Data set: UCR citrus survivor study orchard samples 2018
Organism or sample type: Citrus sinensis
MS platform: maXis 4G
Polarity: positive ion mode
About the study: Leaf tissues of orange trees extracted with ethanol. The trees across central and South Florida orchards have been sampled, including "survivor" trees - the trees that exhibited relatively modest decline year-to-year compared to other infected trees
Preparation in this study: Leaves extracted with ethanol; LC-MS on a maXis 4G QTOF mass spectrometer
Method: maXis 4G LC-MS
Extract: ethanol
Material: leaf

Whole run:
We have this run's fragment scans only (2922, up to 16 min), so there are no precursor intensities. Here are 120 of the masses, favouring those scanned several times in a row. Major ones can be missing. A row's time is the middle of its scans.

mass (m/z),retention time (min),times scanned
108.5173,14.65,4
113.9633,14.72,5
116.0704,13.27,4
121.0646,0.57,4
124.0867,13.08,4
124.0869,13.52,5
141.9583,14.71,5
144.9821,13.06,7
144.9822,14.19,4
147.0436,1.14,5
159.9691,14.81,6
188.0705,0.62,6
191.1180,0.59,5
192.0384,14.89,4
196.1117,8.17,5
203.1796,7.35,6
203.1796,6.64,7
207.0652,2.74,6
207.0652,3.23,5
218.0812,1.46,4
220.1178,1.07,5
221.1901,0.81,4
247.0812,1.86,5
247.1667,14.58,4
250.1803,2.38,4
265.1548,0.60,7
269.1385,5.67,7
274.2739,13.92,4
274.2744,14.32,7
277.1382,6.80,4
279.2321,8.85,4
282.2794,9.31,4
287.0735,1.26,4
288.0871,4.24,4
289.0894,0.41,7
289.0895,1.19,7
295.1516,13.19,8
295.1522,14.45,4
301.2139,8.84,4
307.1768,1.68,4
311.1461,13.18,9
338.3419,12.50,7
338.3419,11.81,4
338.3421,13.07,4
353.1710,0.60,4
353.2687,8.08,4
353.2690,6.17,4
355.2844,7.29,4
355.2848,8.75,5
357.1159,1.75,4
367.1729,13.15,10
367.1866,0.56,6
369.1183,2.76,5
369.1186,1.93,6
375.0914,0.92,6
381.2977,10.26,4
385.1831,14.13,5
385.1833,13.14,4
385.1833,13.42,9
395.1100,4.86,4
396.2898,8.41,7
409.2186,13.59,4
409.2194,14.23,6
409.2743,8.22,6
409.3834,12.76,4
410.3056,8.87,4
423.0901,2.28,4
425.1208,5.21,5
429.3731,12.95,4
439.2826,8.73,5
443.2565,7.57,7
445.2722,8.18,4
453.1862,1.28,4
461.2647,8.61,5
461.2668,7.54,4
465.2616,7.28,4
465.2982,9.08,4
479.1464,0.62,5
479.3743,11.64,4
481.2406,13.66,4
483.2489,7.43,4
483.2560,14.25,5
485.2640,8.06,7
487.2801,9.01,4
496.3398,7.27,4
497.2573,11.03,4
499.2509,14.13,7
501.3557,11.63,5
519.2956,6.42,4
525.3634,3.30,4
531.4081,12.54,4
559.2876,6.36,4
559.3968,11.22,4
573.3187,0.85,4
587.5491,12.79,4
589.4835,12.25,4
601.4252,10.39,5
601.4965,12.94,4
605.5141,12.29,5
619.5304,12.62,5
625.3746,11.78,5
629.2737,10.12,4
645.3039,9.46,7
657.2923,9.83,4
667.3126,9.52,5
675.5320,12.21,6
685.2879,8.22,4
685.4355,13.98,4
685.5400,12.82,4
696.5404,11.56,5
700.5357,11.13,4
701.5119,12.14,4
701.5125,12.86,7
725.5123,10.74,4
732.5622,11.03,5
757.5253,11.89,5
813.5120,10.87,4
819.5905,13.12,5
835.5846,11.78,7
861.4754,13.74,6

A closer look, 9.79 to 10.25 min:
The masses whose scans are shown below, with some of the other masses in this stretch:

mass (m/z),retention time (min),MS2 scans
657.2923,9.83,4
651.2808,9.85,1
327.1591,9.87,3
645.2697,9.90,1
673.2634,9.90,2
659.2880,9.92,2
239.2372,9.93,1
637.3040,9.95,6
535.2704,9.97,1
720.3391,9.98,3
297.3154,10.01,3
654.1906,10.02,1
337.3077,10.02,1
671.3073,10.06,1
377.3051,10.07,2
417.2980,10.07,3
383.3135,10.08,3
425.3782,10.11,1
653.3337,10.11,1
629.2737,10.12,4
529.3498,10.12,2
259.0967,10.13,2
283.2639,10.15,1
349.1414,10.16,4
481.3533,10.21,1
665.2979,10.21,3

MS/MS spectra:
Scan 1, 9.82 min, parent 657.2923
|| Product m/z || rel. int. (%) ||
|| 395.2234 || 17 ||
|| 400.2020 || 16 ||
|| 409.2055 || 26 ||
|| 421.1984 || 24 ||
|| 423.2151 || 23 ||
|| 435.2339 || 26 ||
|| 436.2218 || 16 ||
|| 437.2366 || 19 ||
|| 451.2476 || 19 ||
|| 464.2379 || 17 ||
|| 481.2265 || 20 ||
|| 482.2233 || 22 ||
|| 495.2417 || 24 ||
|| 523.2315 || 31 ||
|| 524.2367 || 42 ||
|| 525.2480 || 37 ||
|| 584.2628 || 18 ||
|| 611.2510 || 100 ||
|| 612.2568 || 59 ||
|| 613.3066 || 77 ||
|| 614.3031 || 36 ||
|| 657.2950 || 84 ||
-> Precursor loses C2H6O to 611.2510, C5H8O4 to 525.2480. Fragments: 611.2510 C34H35N4O7+, 524.2367 C28H34N3O7+. Ion formula probably C36H41N4O8+. Confidence 0.51.

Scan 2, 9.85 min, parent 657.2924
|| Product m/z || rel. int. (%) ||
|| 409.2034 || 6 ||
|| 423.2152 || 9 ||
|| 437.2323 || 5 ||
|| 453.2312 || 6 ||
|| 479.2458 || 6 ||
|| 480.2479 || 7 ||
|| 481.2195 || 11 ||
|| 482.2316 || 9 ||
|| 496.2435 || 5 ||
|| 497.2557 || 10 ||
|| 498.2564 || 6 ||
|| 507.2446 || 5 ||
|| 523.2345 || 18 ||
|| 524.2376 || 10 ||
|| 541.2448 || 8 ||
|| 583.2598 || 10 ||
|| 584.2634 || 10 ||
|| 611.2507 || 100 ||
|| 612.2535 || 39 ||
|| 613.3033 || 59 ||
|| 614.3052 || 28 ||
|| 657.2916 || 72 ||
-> Precursor loses CO2 to 613.3033, C2H6O to 611.2507. Fragments: 613.3033 C35H41N4O6+, 611.2507 C34H35N4O7+, 524.2376 C28H34N3O7+. Ion formula probably C36H41N4O8+. Confidence 0.51.

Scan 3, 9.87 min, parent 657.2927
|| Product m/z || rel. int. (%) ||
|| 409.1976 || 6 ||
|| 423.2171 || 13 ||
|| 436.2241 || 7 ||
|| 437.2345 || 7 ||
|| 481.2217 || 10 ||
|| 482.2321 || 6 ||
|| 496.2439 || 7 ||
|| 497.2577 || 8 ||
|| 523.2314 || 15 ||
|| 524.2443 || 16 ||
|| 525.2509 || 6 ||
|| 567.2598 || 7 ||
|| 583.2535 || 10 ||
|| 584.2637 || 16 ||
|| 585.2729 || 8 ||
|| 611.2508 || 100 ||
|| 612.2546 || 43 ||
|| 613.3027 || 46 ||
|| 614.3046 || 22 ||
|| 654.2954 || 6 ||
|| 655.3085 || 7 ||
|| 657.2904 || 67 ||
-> Precursor loses CO2 to 613.3027, C2H6O to 611.2508. Fragments: 613.3027 C35H41N4O6+, 611.2508 C34H35N4O7+, 584.2637 C35H38NO7+, 524.2443 C33H34NO5+. Ion formula probably C36H41N4O8+. Confidence 0.51.

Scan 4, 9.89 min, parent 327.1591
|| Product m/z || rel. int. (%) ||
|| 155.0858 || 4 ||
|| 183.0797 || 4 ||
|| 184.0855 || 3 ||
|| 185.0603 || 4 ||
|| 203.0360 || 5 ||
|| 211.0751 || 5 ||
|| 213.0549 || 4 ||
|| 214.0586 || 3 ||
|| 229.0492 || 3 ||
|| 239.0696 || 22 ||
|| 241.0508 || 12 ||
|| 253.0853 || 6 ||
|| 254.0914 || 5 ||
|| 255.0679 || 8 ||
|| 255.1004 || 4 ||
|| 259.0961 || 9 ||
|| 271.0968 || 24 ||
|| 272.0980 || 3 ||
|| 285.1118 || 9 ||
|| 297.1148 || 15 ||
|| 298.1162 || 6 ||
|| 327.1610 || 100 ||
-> Precursor loses C3H6 to 285.1118, C4H8 to 271.0968, C5H8 to 259.0961. Low-mass fragments fit 155.0858 C12H11+. No formula scored well. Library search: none.

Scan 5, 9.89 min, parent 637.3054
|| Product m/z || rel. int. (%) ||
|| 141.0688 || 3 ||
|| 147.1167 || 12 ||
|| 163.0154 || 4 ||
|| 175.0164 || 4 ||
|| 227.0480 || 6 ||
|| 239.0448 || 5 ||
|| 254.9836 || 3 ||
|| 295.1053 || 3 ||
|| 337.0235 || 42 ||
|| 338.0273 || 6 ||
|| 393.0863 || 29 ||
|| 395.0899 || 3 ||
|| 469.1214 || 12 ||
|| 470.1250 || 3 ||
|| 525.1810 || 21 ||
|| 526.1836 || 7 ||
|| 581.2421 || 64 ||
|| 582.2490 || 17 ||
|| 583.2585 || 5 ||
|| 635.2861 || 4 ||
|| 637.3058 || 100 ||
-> Precursor loses C4H8 to 581.2421. Fragments: 581.2421 C29H43O8P2+, 525.1810 C25H35O8P2+, 393.0863 C15H23O8P2+, 337.0235 C11H15O8P2+, 239.0448 C4H17O7P2+, 147.1167 C11H15+. Ion formula probably C33H51O8P2+. Confidence 0.58.
Structure candidates for C33H50O8P2 [M+H]+, most likely first:
CC(C)(C)c1ccc(OP2(=O)OCC3(CO2)COP(=O)(Oc2ccc(C(C)(C)C)cc2C(C)(C)C)OC3)c(C(C)(C)C)c1, p=47%
other, p=53%

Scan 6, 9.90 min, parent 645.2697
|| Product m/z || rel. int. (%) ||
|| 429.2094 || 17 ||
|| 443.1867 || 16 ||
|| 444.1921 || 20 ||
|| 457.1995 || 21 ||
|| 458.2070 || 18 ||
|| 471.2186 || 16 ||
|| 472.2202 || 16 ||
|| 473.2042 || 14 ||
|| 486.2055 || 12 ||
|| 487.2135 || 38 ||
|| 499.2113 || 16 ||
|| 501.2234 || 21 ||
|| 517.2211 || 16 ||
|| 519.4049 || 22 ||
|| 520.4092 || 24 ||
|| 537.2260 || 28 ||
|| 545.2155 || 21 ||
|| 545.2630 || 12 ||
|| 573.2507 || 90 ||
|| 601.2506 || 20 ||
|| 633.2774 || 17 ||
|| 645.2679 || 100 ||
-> Precursor loses C6H10O4 to 499.2113. Ion formula probably C36H38N4NaO6+. This ion alone may not settle the call. Confidence 0.74.

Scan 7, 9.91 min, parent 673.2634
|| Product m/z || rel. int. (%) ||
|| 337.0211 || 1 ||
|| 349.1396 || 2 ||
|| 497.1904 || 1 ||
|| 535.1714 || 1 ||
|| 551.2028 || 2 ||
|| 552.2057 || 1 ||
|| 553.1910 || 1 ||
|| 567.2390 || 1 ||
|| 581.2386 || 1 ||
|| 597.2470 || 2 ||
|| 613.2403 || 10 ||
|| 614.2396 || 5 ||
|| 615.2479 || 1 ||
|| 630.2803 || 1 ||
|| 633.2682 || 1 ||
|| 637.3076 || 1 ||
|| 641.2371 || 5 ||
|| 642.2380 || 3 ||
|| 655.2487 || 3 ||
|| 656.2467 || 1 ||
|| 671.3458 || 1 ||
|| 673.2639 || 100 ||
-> Precursor loses CH4O to 641.2371, C2H4O2 to 613.2403. Ion formula probably C36H42NaO11+. This scan alone may not settle the call. Confidence 0.79.

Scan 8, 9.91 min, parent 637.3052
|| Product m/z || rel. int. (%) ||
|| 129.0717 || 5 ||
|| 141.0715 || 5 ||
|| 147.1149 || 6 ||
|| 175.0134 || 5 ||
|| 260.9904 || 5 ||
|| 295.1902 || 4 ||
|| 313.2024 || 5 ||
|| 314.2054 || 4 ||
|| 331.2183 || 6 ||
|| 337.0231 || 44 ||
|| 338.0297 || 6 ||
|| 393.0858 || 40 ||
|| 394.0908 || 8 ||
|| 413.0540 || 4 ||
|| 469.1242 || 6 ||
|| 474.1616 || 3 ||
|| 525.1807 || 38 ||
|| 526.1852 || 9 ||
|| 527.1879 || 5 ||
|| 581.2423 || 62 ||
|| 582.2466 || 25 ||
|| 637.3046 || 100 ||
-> Precursor loses C4H8 to 581.2423. Fragments: 581.2423 C29H43O8P2+, 337.0231 C11H15O8P2+. Ion formula probably C33H51O8P2+. Confidence 0.58.
Structure candidates for C33H50O8P2 [M+H]+, most likely first:
CC(C)(C)c1ccc(OP2(=O)OCC3(CO2)COP(=O)(Oc2ccc(C(C)(C)C)cc2C(C)(C)C)OC3)c(C(C)(C)C)c1, p=47%
other, p=53%

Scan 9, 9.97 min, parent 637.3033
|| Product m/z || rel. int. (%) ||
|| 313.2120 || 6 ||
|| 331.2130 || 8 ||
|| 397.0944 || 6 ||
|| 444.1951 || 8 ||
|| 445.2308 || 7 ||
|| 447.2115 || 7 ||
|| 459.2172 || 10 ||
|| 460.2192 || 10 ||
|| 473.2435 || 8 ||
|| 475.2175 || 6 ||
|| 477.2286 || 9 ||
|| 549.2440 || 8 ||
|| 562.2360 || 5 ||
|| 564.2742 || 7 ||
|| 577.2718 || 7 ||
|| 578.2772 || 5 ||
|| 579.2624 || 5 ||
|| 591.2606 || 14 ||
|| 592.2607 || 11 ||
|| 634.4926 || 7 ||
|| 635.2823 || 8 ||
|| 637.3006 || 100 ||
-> Precursor loses C2H6O to 591.2606. Ion formula probably C37H41N4O6+. This scan alone may not settle the call. Confidence 0.76.

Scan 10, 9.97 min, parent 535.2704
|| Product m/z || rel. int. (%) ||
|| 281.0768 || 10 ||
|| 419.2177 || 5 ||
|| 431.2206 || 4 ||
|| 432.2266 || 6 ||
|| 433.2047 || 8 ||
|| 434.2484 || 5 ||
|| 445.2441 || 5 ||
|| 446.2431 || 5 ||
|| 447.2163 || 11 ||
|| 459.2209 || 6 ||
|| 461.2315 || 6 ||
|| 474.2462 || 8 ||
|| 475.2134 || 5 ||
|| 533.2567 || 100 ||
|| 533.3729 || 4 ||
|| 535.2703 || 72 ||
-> Peaks explained: 475.2134 C30H27N4O2+, 461.2315 C30H29N4O+, 447.2163 C29H27N4O+, 446.2431 C27H32N3O3+, 434.2484 C31H32NO+, 432.2266 C26H30N3O3+. Ion formula probably C33H35N4O3+.

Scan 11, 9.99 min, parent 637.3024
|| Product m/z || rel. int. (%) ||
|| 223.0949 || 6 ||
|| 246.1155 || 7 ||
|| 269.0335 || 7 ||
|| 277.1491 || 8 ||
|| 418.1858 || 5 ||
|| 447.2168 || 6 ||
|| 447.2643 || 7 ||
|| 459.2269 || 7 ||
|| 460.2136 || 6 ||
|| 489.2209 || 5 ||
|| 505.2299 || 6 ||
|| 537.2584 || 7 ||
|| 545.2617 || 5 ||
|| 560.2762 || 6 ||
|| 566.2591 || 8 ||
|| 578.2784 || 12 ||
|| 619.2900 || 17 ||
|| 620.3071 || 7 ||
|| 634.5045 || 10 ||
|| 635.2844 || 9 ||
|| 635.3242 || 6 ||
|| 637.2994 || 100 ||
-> Precursor loses H2O to 619.2900. Fragments: 619.2900 C37H39N4O5+, 560.2762 C32H38N3O6+, 459.2269 C28H31N2O4+, 447.2643 C28H35N2O3+. Ion formula probably C37H41N4O6+.

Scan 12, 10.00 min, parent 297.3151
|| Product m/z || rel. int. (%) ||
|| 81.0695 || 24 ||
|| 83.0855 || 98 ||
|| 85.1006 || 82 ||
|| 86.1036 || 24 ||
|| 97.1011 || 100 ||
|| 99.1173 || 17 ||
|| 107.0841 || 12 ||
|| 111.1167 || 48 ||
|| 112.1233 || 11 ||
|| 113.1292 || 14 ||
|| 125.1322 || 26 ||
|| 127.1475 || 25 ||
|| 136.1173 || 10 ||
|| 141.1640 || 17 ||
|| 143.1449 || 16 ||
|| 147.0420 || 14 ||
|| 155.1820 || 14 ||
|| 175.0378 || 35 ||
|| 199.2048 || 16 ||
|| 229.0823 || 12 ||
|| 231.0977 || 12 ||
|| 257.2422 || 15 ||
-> Assigned ions: 127.1475 C9H19+, 125.1322 C9H17+, 111.1167 C8H15+, 97.1011 C7H13+, 85.1006 C6H13+, 83.0855 C6H11+. Composition C20H41O+; not identified further. Confidence 0.98.

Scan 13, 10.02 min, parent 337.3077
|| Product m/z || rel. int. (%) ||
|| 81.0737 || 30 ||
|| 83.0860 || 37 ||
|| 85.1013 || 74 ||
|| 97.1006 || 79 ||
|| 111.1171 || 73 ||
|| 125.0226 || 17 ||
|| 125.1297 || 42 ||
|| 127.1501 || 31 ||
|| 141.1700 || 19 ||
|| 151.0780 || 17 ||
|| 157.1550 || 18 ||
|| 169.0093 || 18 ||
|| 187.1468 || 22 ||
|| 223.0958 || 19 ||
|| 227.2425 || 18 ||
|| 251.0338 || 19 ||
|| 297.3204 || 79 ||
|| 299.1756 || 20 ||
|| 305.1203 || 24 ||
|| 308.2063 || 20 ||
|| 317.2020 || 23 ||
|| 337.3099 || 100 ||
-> Low-mass fragments fit 111.1171 C8H15+, 97.1006 C7H13+, 85.1013 C6H13+, 83.0860 C6H11+. No formula scored well. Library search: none.

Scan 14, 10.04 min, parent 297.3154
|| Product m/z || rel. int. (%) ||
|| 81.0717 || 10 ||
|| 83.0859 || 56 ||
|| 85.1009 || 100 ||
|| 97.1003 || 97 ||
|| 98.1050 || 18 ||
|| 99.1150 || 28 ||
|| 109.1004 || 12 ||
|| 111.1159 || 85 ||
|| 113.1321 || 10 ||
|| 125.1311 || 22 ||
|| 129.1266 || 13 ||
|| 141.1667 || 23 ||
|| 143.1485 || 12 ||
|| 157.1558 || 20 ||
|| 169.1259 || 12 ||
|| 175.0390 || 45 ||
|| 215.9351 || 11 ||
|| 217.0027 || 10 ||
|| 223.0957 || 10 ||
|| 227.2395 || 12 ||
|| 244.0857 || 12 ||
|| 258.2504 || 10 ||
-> Fragments: 111.1159 C8H15+, 97.1003 C7H13+, 85.1009 C6H13+. Tentatively the lipid FOH 20:1 (C20H40O, [M+H]+). Confidence 0.51.

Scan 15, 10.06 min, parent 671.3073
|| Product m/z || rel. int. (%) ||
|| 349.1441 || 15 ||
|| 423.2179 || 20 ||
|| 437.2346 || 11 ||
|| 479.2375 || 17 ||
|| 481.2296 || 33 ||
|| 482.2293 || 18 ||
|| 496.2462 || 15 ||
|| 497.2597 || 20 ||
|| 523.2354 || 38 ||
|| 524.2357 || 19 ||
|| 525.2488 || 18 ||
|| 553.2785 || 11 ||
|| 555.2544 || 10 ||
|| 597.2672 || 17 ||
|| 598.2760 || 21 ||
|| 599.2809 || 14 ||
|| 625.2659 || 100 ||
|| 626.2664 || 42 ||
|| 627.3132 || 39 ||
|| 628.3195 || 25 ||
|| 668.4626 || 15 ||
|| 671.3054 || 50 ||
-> Precursor loses C2H6O to 625.2659, C6H10O4 to 525.2488. No formula scored well. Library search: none.

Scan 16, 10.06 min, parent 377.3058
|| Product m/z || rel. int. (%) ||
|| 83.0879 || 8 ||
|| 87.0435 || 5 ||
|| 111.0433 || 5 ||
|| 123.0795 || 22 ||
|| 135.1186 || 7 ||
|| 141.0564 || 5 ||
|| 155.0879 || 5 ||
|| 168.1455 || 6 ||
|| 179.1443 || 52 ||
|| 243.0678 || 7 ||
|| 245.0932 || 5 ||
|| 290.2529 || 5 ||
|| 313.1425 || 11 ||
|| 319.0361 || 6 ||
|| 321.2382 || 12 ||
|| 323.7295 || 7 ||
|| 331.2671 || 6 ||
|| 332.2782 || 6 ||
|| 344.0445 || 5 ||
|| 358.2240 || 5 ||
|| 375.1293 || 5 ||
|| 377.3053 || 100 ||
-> Composition C24H41O3+; not identified further. This scan alone may not settle the call.

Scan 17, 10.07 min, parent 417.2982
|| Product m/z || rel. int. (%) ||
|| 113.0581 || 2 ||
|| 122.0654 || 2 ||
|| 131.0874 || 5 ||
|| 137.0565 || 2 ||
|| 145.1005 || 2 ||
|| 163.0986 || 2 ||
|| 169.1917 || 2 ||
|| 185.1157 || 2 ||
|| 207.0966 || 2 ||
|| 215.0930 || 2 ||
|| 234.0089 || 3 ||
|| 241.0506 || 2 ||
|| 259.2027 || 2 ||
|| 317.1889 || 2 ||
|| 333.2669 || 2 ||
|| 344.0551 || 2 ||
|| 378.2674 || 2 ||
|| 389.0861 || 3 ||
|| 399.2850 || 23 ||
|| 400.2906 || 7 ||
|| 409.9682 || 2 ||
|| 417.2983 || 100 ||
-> Ion formula probably C24H42NaO4+. This scan alone may not settle the call. Confidence 0.89.

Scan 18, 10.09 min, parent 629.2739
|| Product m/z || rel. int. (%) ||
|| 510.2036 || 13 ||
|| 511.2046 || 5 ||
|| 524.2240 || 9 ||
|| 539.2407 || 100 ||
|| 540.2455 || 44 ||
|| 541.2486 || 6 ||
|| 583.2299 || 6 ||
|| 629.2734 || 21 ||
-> Likely formula C36H38N4O5 ([M+Na]+, ion C36H38N4NaO5+). Confidence 0.73.

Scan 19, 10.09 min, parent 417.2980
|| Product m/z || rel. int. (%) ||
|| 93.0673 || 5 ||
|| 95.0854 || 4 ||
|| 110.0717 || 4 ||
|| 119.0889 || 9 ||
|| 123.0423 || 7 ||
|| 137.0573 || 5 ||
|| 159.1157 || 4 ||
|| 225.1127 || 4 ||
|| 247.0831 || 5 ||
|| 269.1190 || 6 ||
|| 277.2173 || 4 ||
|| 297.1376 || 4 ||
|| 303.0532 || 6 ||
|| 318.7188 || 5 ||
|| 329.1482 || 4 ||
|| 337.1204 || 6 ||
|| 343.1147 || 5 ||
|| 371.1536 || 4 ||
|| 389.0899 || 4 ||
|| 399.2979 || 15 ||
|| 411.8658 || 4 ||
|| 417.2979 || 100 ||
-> Ion formula probably C24H42NaO4+. This scan alone may not settle the call.

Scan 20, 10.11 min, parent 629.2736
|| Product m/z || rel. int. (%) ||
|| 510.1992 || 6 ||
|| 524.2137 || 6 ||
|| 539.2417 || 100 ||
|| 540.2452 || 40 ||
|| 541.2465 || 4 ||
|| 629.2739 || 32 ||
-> Fragment formulas: 524.2137 C29H31N3NaO5+, 510.1992 C28H29N3NaO5+. Likely formula C36H38N4O5 ([M+Na]+, ion C36H38N4NaO5+). Confidence 0.74.

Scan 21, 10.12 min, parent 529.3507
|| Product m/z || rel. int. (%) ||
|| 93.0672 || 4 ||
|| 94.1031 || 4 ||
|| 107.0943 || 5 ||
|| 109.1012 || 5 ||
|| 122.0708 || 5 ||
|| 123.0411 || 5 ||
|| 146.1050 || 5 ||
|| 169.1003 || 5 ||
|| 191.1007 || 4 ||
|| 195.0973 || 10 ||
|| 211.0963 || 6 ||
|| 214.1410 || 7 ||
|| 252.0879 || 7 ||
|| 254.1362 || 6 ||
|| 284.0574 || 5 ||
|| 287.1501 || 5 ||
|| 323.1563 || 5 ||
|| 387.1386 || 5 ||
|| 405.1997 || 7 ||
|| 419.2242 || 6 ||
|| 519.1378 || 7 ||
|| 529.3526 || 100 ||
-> Ion formula probably C30H50NaO6+. This scan alone may not settle the call.

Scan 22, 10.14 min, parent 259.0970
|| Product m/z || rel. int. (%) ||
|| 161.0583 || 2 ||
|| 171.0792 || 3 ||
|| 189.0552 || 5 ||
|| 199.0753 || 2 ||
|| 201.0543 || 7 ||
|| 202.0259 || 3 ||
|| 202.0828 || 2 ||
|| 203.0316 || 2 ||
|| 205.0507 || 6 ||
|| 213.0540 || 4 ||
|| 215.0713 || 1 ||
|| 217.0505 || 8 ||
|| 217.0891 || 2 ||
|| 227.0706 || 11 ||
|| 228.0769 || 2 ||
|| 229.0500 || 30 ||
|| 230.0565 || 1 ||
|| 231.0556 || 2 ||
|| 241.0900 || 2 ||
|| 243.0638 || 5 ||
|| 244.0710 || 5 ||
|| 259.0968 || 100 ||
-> Precursor loses CH4O to 227.0706, C3H6 to 217.0505, C2H6O to 213.0540. Ion formula probably C15H15O4+. May be an in-source fragment. Confidence 0.88.

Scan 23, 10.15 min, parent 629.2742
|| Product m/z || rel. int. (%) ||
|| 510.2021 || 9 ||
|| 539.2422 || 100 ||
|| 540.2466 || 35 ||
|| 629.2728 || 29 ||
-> Likely formula C36H38N4O5 ([M+Na]+, ion C36H38N4NaO5+). Confidence 0.74.

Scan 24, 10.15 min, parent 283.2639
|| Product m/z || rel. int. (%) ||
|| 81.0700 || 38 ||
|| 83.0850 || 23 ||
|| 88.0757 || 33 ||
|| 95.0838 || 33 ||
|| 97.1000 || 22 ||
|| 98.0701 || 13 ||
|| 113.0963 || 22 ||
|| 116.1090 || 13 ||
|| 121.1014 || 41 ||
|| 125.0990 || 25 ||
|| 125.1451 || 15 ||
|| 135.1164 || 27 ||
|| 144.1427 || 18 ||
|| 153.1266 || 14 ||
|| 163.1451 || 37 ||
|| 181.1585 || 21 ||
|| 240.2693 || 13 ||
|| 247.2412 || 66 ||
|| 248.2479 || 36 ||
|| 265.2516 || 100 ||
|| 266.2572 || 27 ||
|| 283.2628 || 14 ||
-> Fragment formulas: 265.2516 C18H33O+, 247.2412 C18H31+. Composition C18H35O2+; not identified further. Confidence 1.00.

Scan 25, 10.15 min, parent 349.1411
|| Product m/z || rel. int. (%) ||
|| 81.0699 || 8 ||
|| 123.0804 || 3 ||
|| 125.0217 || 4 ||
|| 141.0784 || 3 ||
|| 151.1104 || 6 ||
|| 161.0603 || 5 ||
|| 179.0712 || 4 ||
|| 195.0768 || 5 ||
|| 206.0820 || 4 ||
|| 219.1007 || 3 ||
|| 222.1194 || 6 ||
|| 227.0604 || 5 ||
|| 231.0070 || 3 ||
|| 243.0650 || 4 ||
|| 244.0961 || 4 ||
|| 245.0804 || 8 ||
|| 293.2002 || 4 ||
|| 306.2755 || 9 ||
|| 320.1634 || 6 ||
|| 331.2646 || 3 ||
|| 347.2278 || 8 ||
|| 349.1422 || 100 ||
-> Ion formula probably C20H22NaO4+. This scan alone may not settle the call.

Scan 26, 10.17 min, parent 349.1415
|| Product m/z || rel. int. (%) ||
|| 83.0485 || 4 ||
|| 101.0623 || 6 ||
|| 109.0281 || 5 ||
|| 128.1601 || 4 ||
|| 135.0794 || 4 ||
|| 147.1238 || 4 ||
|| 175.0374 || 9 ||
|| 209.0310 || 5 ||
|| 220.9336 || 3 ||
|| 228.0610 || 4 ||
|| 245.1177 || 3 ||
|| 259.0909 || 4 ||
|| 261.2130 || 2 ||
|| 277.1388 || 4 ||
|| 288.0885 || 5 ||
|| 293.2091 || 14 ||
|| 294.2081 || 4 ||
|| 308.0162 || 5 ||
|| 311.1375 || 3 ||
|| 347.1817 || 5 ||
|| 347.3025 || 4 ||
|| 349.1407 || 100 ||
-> Ion formula probably C20H22NaO4+. This scan alone may not settle the call.

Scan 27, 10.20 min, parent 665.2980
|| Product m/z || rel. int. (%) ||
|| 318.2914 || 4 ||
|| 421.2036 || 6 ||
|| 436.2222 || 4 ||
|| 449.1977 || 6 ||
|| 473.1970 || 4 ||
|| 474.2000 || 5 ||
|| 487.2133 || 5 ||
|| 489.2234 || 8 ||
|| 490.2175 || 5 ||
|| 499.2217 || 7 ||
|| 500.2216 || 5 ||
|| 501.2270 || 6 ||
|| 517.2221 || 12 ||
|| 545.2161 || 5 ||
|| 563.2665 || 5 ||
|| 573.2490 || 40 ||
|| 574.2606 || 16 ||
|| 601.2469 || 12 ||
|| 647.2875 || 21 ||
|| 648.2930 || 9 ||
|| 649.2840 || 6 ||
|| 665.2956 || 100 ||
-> Precursor loses H2O to 647.2875. Ion formula probably C38H41N4O7+. This scan alone may not settle the call. Confidence 0.78.

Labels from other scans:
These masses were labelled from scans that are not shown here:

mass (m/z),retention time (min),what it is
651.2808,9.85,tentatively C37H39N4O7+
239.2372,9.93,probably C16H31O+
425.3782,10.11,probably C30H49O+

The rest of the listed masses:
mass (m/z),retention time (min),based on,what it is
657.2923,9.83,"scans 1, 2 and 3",tentatively C36H41N4O8+
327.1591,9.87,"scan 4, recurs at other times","unknown (perhaps background, or a peak's tail)"
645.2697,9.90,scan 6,tentatively C36H38N4NaO6+
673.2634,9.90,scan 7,tentatively C36H42NaO11+
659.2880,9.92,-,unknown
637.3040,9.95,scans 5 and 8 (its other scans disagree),tentatively C33H51O8P2+
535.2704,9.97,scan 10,tentatively C33H35N4O3+
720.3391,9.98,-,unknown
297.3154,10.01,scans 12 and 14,"tentatively FOH 20:1, C20H40O [M+H]+"
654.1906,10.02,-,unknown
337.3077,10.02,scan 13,unknown
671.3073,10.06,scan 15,unknown
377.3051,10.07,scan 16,probably C24H41O3+
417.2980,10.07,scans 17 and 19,tentatively C24H42NaO4+
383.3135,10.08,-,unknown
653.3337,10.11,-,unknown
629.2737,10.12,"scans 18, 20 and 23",probably C36H38N4O5 [M+Na]+
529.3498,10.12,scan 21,tentatively C30H50NaO6+
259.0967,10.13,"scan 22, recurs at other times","tentatively C15H15O4+ (perhaps background, or a peak's tail)"
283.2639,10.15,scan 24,C18H35O2+
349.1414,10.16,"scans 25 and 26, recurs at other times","tentatively C20H22NaO4+ (perhaps background, or a peak's tail)"
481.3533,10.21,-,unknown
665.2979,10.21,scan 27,tentatively C38H41N4O7+